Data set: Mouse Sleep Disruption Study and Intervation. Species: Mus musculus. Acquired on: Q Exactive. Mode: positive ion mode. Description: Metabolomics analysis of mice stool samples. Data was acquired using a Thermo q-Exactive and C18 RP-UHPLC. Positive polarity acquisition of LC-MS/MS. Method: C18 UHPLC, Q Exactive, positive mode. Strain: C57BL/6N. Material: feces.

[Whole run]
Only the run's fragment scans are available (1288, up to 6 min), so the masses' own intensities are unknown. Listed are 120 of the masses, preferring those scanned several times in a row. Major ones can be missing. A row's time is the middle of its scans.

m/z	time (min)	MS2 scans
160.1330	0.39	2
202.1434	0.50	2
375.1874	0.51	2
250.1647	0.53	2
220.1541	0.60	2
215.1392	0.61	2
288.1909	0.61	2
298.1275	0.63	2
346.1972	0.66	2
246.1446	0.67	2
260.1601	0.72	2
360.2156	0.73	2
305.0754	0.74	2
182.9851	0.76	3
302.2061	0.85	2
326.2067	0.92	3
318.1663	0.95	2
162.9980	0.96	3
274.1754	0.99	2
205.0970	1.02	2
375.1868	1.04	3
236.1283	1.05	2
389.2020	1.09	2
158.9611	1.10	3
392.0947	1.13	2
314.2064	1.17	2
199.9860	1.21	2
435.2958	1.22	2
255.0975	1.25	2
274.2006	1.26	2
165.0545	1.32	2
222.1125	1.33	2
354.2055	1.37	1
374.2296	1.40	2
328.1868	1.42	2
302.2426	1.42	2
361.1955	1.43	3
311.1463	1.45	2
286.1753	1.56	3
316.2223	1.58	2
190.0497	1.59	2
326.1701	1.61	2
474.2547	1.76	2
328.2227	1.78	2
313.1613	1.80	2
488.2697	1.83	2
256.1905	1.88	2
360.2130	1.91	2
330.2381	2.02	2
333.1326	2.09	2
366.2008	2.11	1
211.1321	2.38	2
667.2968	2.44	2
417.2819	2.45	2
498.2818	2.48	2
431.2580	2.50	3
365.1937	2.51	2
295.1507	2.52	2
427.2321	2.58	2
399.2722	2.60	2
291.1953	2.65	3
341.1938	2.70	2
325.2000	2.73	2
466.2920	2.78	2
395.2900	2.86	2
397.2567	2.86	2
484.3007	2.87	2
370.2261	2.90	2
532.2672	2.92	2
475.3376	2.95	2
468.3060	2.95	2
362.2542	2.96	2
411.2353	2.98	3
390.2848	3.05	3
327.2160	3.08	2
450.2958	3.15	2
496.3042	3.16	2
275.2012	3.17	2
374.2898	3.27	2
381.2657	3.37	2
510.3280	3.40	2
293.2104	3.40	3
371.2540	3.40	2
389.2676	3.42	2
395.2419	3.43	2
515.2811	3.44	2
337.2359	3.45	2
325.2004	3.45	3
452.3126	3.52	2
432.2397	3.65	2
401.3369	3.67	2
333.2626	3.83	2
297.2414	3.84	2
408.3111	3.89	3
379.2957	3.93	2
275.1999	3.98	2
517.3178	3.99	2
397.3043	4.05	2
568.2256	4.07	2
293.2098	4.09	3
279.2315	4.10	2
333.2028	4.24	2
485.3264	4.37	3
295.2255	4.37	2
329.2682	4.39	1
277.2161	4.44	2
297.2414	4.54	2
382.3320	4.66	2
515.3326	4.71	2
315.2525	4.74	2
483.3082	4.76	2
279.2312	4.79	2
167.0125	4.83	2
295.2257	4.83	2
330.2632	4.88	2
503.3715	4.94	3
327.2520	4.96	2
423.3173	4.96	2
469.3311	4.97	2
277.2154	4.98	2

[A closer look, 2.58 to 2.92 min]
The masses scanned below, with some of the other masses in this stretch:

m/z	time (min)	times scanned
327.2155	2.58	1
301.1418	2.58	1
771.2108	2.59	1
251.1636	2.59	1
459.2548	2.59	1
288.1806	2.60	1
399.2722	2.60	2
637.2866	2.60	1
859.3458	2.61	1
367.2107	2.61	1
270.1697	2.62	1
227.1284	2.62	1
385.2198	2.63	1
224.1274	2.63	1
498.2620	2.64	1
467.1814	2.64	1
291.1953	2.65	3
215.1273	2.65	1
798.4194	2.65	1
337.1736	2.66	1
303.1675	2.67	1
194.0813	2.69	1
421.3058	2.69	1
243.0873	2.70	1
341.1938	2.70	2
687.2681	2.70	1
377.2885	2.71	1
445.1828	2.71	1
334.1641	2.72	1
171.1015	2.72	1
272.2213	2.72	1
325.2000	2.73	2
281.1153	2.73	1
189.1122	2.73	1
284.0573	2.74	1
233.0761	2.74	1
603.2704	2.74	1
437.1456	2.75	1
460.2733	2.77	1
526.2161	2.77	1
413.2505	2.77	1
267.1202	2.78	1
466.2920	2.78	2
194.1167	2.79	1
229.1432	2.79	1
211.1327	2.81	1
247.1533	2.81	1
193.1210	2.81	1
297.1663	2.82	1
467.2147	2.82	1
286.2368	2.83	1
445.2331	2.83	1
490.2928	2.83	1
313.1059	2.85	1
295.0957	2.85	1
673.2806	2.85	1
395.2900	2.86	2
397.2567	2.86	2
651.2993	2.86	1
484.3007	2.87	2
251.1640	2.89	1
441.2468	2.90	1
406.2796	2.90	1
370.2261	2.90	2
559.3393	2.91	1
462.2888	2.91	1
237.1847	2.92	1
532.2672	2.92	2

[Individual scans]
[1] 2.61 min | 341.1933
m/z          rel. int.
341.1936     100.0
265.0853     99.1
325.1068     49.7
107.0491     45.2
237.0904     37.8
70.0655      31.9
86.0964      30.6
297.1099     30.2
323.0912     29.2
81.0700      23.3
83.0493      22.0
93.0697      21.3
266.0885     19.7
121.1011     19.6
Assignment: Fragments with one fitting formula: 93.0697 C7H9+, 86.0964 C5H12N+, 81.0700 C6H9+, 70.0655 C4H8N+.

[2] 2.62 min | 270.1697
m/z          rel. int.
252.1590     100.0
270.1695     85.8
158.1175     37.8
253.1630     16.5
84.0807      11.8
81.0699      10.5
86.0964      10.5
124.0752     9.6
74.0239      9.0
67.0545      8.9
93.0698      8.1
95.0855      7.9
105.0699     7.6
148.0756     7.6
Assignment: Ion formula C14H24NO4+; adduct and structure open.
Peak formulas, by exact mass: 67.0545: C5H7+ | 74.0239: C2H4NO2+ | 81.0699: C6H9+ | 84.0807: C5H10N+ | 86.0964: C5H12N+ | 93.0698: C7H9+ | 95.0855: C7H11+ | 105.0699: C8H9+ | 124.0752: C7H10NO+ | 148.0756: C9H10NO+ | 158.1175: C8H16NO2+ | 252.1590: C14H22NO3+ (H2O lost) | 270.1695: C14H24NO4+ (precursor)

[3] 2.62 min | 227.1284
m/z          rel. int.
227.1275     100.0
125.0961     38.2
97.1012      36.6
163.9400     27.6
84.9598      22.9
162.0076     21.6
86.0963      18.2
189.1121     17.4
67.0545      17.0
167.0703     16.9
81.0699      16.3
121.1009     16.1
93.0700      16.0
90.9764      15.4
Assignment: Neutral losses: C6H10O4 to 81.0699. Fragments with one fitting formula: 97.1012 C7H13+, 93.0700 C7H9+, 86.0963 C5H12N+, 81.0699 C6H9+, 67.0545 C5H7+.

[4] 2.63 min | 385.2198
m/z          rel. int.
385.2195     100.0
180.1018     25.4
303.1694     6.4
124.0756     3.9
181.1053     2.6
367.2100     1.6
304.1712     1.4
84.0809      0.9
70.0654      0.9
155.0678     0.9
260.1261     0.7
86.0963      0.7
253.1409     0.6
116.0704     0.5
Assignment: Best ion formula, uncertain: C18H34NaO7+. This ion alone may not settle the call.

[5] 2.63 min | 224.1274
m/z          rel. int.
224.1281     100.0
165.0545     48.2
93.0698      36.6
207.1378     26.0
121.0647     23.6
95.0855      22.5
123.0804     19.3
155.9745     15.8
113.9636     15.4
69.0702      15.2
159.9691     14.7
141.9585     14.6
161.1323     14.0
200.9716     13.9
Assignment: Best ion formula, uncertain: C12H18NO3+.
Peak formulas, by exact mass: 69.0702: C5H9+ | 93.0698: C7H9+ | 95.0855: C7H11+ | 121.0647: C8H9O+ | 123.0804: C8H11O+ | 165.0545: C9H9O3+ (C3H9N lost) | 224.1281: C12H18NO3+ (precursor)

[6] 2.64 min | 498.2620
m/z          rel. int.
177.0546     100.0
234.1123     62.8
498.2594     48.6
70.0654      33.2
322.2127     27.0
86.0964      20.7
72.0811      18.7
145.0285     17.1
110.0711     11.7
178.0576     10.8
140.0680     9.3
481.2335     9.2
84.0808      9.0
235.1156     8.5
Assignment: Ion formula C27H36N3O6+; adduct and structure open.
Peak formulas, by exact mass: 70.0654: C4H8N+ | 72.0811: C4H10N+ | 84.0808: C5H10N+ | 86.0964: C5H12N+ | 110.0711: C5H8N3+ | 145.0285: C9H5O2+ | 177.0546: C10H9O3+ | 234.1123: C13H16NO3+ | 322.2127: C17H28N3O3+ | 481.2335: C27H33N2O6+ (NH3 lost) | 498.2594: C27H36N3O6+ (precursor)

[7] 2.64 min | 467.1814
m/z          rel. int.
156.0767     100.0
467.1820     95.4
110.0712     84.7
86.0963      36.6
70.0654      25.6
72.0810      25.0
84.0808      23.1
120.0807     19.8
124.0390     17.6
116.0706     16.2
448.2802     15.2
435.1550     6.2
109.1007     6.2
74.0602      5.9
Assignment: Fragments with one fitting formula: 120.0807 C8H10N+, 116.0706 C5H10NO2+, 109.1007 C8H13+, 86.0963 C5H12N+, 84.0808 C5H10N+, 74.0602 C3H8NO+, 72.0810 C4H10N+, 70.0654 C4H8N+.

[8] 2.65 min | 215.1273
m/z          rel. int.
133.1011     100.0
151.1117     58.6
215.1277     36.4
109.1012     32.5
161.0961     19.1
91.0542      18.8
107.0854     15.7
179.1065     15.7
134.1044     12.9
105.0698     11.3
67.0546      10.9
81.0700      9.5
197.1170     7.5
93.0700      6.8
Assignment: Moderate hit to 2-Undecenedioic acid, O=C(O)C=CCCCCCCCC(=O)O; C11H18O4 as [M+H]+. The formula is firmer than the structure. In shorthand, FA 11:2;O2. Compound class: Lipids and lipid-like molecules / Fatty Acyls.
Peak formulas, by exact mass: 81.0700: C6H9+ | 91.0542: C7H7+ | 93.0700: C7H9+ | 105.0698: C8H9+ | 107.0854: C8H11+ | 109.1012: C8H13+ | 133.1011: C10H13+ | 151.1117: C10H15O+ (CH2O2 + H2O lost) | 215.1277: C11H19O4+ (precursor)

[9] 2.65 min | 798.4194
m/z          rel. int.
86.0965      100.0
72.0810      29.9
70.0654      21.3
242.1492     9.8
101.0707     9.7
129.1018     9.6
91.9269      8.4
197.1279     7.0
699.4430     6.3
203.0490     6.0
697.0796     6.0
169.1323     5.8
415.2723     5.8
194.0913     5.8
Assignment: Fragments with one fitting formula: 101.0707 C4H9N2O+, 86.0965 C5H12N+, 72.0810 C4H10N+, 70.0654 C4H8N+.

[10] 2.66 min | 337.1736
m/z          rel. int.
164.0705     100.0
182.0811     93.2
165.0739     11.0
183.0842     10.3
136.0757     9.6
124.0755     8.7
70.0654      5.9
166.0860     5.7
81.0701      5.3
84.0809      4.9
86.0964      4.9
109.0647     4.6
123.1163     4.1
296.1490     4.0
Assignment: Likely formula C17H24N2O5 ([M+H]+, ion C17H25N2O5+). This scan alone may not settle the call.
Peak formulas, by exact mass: 70.0654: C4H8N+ | 81.0701: C6H9+ | 84.0809: C5H10N+ | 86.0964: C5H12N+ | 109.0647: C7H9O+ | 123.1163: C9H15+ | 124.0755: C7H10NO+ | 136.0757: C8H10NO+ | 164.0705: C9H10NO2+ | 166.0860: C9H12NO2+ | 182.0811: C9H12NO3+

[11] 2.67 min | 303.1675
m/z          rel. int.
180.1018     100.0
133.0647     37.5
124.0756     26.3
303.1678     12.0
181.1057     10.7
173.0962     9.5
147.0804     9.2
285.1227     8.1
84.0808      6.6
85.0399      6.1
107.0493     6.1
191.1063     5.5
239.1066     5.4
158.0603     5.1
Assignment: Best ion formula, uncertain: C17H23N2O3+. This scan alone may not settle the call.
Peak formulas, by exact mass: 84.0808: C5H10N+ | 85.0399: C3H5N2O+ | 107.0493: C7H7O+ | 124.0756: C7H10NO+ | 133.0647: C9H9O+ | 147.0804: C10H11O+ | 158.0603: C10H8NO+ | 173.0962: C12H13O+ | 180.1018: C10H14NO2+ | 191.1063: C12H15O2+ | 239.1066: C16H15O2+ | 303.1678: C17H23N2O3+ (precursor)

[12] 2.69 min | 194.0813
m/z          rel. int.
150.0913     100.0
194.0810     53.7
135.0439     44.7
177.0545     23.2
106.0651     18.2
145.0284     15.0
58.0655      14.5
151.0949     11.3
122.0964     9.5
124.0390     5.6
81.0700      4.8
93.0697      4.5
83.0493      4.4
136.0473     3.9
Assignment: Best ion formula, uncertain: C10H12NO3+.
Peak formulas, by exact mass: 58.0655: C3H8N+ | 81.0700: C6H9+ | 83.0493: C5H7O+ | 93.0697: C7H9+ | 106.0651: C7H8N+ (C3H4O3 lost) | 122.0964: C8H12N+ (C2O3 lost) | 124.0390: C6H6NO2+ (C4H6O lost) | 135.0439: C8H7O2+ (C2H5NO lost) | 145.0284: C9H5O2+ | 150.0913: C9H12NO+ (CO2 lost) | 177.0545: C10H9O3+ (NH3 lost) | 194.0810: C10H12NO3+ (precursor)

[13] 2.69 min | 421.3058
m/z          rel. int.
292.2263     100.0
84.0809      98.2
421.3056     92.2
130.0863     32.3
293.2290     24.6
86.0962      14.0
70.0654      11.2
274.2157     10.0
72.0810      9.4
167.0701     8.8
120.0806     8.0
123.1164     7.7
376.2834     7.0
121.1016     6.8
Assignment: Best ion formula, uncertain: C24H41N2O4+. This scan alone may not settle the call.
Peak formulas, by exact mass: 70.0654: C4H8N+ | 72.0810: C4H10N+ | 84.0809: C5H10N+ | 86.0962: C5H12N+ | 120.0806: C8H10N+ | 123.1164: C9H15+ | 130.0863: C6H12NO2+ | 167.0701: C9H11O3+ | 274.2157: C18H28NO+ | 292.2263: C18H30NO2+ | 376.2834: C23H38NO3+ (CH3NO lost) | 421.3056: C24H41N2O4+ (precursor)

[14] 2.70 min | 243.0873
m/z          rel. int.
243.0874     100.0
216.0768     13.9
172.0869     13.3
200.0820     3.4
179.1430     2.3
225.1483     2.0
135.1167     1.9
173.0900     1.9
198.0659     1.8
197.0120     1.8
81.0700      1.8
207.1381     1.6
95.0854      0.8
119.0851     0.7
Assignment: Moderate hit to lumichrome, Cc1cc2nc3[nH]c(=O)[nH]c(=O)c3nc2cc1C; C12H10N4O2 as [M+H]+. The formula is firmer than the structure. Belongs to Organoheterocyclic compounds / Pteridines and derivatives.
Peak formulas, by exact mass: 172.0869: C10H10N3+ (C2HNO2 lost) | 198.0659: C11H8N3O+ (CH3NO lost) | 200.0820: C11H10N3O+ (HNCO lost) | 216.0768: C11H10N3O2+ (HCN lost) | 243.0874: C12H11N4O2+ (precursor)

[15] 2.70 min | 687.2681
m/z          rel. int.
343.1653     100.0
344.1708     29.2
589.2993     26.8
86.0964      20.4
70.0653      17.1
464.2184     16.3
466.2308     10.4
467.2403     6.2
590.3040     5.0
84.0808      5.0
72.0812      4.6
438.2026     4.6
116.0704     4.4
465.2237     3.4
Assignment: Fragments with one fitting formula: 86.0964 C5H12N+, 70.0653 C4H8N+.

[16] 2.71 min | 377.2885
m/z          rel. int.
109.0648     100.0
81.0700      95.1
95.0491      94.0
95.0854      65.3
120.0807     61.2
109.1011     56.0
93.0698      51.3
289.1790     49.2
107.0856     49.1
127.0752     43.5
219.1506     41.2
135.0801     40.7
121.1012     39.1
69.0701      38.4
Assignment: Fragments with one fitting formula: 120.0807 C8H10N+, 109.1011 C8H13+, 107.0856 C8H11+, 95.0854 C7H11+, 93.0698 C7H9+, 81.0700 C6H9+, 69.0701 C5H9+.

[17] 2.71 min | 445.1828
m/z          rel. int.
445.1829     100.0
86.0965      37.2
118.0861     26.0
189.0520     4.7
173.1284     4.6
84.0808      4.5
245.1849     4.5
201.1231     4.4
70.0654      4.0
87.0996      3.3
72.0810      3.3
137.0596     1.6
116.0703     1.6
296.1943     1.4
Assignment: Fragments with one fitting formula: 118.0861 C5H12NO2+, 86.0965 C5H12N+, 84.0808 C5H10N+, 72.0810 C4H10N+, 70.0654 C4H8N+.

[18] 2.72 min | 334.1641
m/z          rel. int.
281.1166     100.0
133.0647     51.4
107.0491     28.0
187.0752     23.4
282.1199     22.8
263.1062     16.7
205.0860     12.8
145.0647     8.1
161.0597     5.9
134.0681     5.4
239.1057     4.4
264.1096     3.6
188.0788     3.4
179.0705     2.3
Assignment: Likely formula C18H20O5 ([M+NH4]+, ion C18H24NO5+).
Peak formulas, by exact mass: 107.0491: C7H7O+ | 133.0647: C9H9O+ | 145.0647: C10H9O+ | 161.0597: C10H9O2+ | 187.0752: C12H11O2+ | 205.0860: C12H13O3+ | 239.1057: C16H15O2+ | 263.1062: C18H15O2+ | 281.1166: C18H17O3+ (2 H2O + NH3 lost)

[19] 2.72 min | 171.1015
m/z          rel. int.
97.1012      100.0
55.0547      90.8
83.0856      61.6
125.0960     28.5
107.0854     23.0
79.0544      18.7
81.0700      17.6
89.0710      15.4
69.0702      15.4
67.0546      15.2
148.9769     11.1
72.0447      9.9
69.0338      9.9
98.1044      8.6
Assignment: Ion formula C9H15O3+; adduct and structure open. Likely class: Lactones.
Peak formulas, by exact mass: 55.0547: C4H7+ | 67.0546: C5H7+ | 69.0338: C4H5O+ | 69.0702: C5H9+ | 79.0544: C6H7+ (C3H8O3 lost) | 81.0700: C6H9+ (C3H6O3 lost) | 83.0856: C6H11+ (C3H4O3 lost) | 97.1012: C7H13+ (C2H2O3 lost) | 107.0854: C8H11+ (CH2O2 + H2O lost) | 125.0960: C8H13O+ (CH2O2 lost)

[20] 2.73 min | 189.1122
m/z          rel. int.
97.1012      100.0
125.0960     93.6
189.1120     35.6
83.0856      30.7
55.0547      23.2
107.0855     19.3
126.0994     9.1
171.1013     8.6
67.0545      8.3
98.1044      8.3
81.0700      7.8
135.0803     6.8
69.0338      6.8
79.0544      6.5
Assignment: [M+H]+ of Azelaic acid (C9H16O4); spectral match. O=C(O)CCCCCCCC(=O)O Shorthand FA 9:1;O2.
Peak formulas, by exact mass: 55.0547: C4H7+ | 67.0545: C5H7+ | 69.0338: C4H5O+ | 79.0544: C6H7+ | 81.0700: C6H9+ | 83.0856: C6H11+ | 97.1012: C7H13+ (C2H4O4 lost) | 107.0855: C8H11+ | 125.0960: C8H13O+ (CH2O2 + H2O lost) | 135.0803: C9H11O+ (3 H2O lost) | 171.1013: C9H15O3+ (H2O lost) | 189.1120: C9H17O4+ (precursor)

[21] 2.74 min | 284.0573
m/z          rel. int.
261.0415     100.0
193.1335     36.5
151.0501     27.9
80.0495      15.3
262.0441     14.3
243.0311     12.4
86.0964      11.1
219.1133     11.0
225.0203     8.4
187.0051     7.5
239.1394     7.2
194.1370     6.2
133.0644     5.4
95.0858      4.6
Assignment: Fragments with one fitting formula: 80.0495 C5H6N+.

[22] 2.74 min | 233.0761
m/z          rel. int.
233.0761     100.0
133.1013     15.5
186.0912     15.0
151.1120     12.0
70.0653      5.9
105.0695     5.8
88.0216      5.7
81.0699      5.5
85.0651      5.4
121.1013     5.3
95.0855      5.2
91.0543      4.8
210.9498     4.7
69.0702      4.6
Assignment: Comes out with scan 20, and the two masses fit one molecule, C9H16O4, as [M+H]+ there and [M+2Na-H]+ here. Going by this scan only: Fragments with one fitting formula: 133.1013 C10H13+, 105.0695 C8H9+, 91.0543 C7H7+, 81.0699 C6H9+, 70.0653 C4H8N+.

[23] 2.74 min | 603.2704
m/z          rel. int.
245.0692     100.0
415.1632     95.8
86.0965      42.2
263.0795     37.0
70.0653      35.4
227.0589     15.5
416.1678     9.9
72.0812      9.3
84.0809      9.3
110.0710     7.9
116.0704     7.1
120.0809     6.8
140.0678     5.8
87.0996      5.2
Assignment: Fragments with one fitting formula: 120.0809 C8H10N+, 116.0704 C5H10NO2+, 86.0965 C5H12N+, 84.0809 C5H10N+, 72.0812 C4H10N+, 70.0653 C4H8N+.

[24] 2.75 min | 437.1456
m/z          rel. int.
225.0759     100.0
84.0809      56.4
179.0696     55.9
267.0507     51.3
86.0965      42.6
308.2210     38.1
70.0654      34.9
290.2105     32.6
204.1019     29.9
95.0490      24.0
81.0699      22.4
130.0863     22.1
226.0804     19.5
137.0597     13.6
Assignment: Fragments with one fitting formula: 86.0965 C5H12N+, 84.0809 C5H10N+, 81.0699 C6H9+, 70.0654 C4H8N+. Ranked ion formulas (unconfirmed): C22H21N4O6+ 0.13.

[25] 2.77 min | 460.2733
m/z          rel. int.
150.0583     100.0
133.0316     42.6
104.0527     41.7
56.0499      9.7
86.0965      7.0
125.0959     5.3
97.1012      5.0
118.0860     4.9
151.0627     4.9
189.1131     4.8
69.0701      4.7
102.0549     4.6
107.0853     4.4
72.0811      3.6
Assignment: Best ion formula, uncertain: C23H42NO6S+.
Peak formulas, by exact mass: 56.0499: C3H6N+ | 69.0701: C5H9+ | 86.0965: C5H12N+ | 97.1012: C7H13+ | 102.0549: C4H8NO2+ | 104.0527: C4H10NS+ | 107.0853: C8H11+ | 118.0860: C5H12NO2+ | 125.0959: C8H13O+ | 133.0316: C5H9O2S+ | 150.0583: C5H12NO2S+ | 189.1131: C9H17O4+

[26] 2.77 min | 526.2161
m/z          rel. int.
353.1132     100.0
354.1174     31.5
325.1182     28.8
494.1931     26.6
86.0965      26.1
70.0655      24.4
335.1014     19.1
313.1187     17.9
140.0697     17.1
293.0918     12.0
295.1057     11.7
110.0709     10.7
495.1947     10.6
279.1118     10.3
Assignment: Best ion formula, uncertain: C27H32N3O8+.
Peak formulas, by exact mass: 70.0655: C4H8N+ | 86.0965: C5H12N+ | 110.0709: C5H8N3+ | 140.0697: C7H10NO2+ | 279.1118: C17H15N2O2+ | 293.0918: C17H13N2O3+ | 295.1057: C17H15N2O3+ | 313.1187: C17H17N2O4+ | 325.1182: C18H17N2O4+ | 335.1014: C19H15N2O4+ | 353.1132: C19H17N2O5+ | 494.1931: C26H28N3O7+ (CH4O lost)

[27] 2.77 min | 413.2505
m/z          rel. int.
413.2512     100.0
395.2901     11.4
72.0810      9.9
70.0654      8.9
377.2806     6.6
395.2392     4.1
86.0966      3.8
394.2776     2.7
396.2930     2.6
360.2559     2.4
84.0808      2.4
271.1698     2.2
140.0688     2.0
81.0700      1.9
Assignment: Neutral losses: H2O to 395.2392. Fragments with one fitting formula: 86.0966 C5H12N+, 84.0808 C5H10N+, 81.0700 C6H9+, 72.0810 C4H10N+, 70.0654 C4H8N+.

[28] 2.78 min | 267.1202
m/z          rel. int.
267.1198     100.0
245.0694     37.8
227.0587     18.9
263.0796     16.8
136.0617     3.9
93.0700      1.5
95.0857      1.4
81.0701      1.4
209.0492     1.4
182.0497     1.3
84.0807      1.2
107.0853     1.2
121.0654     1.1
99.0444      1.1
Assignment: Best ion formula, uncertain: C12H20NaO5+. This ion alone may not settle the call.

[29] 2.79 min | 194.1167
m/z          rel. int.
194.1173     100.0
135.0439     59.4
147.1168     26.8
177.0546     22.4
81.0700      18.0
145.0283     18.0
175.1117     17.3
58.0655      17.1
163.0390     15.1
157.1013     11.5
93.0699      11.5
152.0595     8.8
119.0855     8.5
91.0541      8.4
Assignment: Likely formula C11H15NO2 ([M+H]+, ion C11H16NO2+).
Peak formulas, by exact mass: 58.0655: C3H8N+ | 81.0700: C6H9+ | 91.0541: C7H7+ | 93.0699: C7H9+ | 119.0855: C9H11+ (C2H5NO2 lost) | 135.0439: C8H7O2+ (C3H9N lost) | 194.1173: C11H16NO2+ (precursor)

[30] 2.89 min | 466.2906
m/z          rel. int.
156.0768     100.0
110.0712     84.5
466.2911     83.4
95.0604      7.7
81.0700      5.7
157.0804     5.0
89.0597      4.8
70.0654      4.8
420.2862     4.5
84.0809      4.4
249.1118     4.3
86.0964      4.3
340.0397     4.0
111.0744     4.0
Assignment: Best ion formula, uncertain: C24H40N3O6+.
Peak formulas, by exact mass: 70.0654: C4H8N+ | 81.0700: C6H9+ | 84.0809: C5H10N+ | 86.0964: C5H12N+ | 95.0604: C5H7N2+ | 110.0712: C5H8N3+ | 156.0768: C6H10N3O2+ | 249.1118: C14H17O4+ | 420.2862: C23H38N3O4+ (CH2O2 lost) | 466.2911: C24H40N3O6+ (precursor)

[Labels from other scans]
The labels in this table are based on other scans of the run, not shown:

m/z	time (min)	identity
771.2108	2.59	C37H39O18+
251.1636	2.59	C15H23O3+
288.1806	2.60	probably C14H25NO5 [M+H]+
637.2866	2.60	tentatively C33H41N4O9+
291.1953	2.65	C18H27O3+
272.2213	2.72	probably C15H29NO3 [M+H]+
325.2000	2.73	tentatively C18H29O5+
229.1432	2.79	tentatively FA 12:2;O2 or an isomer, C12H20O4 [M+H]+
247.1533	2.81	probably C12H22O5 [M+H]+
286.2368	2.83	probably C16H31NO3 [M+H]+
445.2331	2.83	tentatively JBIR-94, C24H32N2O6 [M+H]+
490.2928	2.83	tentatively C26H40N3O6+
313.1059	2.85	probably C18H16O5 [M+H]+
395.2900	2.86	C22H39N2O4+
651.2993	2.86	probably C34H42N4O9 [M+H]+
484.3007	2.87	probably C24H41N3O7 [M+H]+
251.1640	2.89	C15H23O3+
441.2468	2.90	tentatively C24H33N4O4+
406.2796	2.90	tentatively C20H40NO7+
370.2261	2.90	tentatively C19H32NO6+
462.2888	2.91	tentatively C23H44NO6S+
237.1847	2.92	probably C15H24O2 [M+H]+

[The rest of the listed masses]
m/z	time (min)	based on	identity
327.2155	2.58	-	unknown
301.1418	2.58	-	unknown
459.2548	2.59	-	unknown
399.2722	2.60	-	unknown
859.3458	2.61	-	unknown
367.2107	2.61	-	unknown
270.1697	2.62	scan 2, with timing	probably [M+H-H2O]+ of the molecule that gives 288.1806 (C14H25NO5)
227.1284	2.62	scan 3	unknown
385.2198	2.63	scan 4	tentatively C18H34NaO7+
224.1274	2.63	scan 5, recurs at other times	tentatively C12H18NO3+ (perhaps background, or a peak's tail)
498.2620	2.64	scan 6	C27H36N3O6+
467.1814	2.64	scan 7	unknown
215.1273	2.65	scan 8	tentatively 2-Undecenedioic acid or an isomer, C11H18O4 [M+H]+
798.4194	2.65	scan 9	unknown
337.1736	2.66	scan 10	probably C17H24N2O5 [M+H]+
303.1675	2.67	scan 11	tentatively C17H23N2O3+
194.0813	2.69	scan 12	tentatively C10H12NO3+
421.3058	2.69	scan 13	tentatively C24H41N2O4+
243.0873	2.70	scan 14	tentatively lumichrome or an isomer, C12H10N4O2 [M+H]+
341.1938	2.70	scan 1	unknown
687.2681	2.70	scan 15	unknown
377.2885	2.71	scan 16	unknown
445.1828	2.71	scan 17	unknown
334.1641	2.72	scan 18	probably C18H20O5 [M+NH4]+
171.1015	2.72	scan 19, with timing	probably [M+H-H2O]+ of the molecule that gives 189.1122 (putatively Azelaic acid)
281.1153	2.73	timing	probably [M+H-2H2O]+ of the molecule that gives 334.1641 (C18H20O5)
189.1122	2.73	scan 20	putatively Azelaic acid, C9H16O4 [M+H]+
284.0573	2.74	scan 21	unknown
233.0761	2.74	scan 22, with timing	probably [M+2Na-H]+ of the molecule that gives 189.1122 (putatively Azelaic acid)
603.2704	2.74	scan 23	unknown
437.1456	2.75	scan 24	unknown
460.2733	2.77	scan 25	tentatively C23H42NO6S+
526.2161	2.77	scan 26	tentatively C27H32N3O8+
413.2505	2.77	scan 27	unknown
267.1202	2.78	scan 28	tentatively C12H20NaO5+
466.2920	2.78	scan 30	tentatively C24H40N3O6+
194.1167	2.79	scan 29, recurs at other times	probably C11H15NO2 [M+H]+ (perhaps background, or a peak's tail)
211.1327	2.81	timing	probably [M+H-H2O]+ of the molecule that gives 229.1432 (tentatively FA 12:2;O2 or an isomer)
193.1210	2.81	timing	probably [M+H-2H2O]+ of the molecule that gives 229.1432 (tentatively FA 12:2;O2 or an isomer)
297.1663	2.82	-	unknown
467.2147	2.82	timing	probably [M+Na]+ of the molecule that gives 445.2331 (tentatively JBIR-94)
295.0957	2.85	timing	probably [M+H-H2O]+ of the molecule that gives 313.1059 (C18H16O5)
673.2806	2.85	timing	probably [M+Na]+ of the molecule that gives 651.2993 (C34H42N4O9)
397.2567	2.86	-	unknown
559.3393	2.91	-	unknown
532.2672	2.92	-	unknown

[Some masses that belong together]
- At 2.60 min, 2 masses probably come from one molecule, C14H25NO5: 288.1806 [M+H]+ and 270.1697 [M+H-H2O]+.
- At 2.72 min, 2 masses probably come from one molecule, C18H20O5: 334.1641 [M+NH4]+ and 281.1153 [M+H-2H2O]+.
- At 2.73 min, 3 masses probably come from one molecule, putatively Azelaic acid (C9H16O4): 189.1122 [M+H]+, 171.1015 [M+H-H2O]+ and 233.0761 [M+2Na-H]+.
- At 2.79 min, 3 masses probably come from one molecule, tentatively FA 12:2;O2 or an isomer (C12H20O4): 229.1432 [M+H]+, 211.1327 [M+H-H2O]+ and 193.1210 [M+H-2H2O]+.
- At 2.83 min, 2 masses probably come from one molecule, tentatively JBIR-94 (C24H32N2O6): 445.2331 [M+H]+ and 467.2147 [M+Na]+.
- At 2.85 min, 2 masses probably come from one molecule, C18H16O5: 313.1059 [M+H]+ and 295.0957 [M+H-H2O]+.
- At 2.86 min, 2 masses probably come from one molecule, C34H42N4O9: 651.2993 [M+H]+ and 673.2806 [M+Na]+.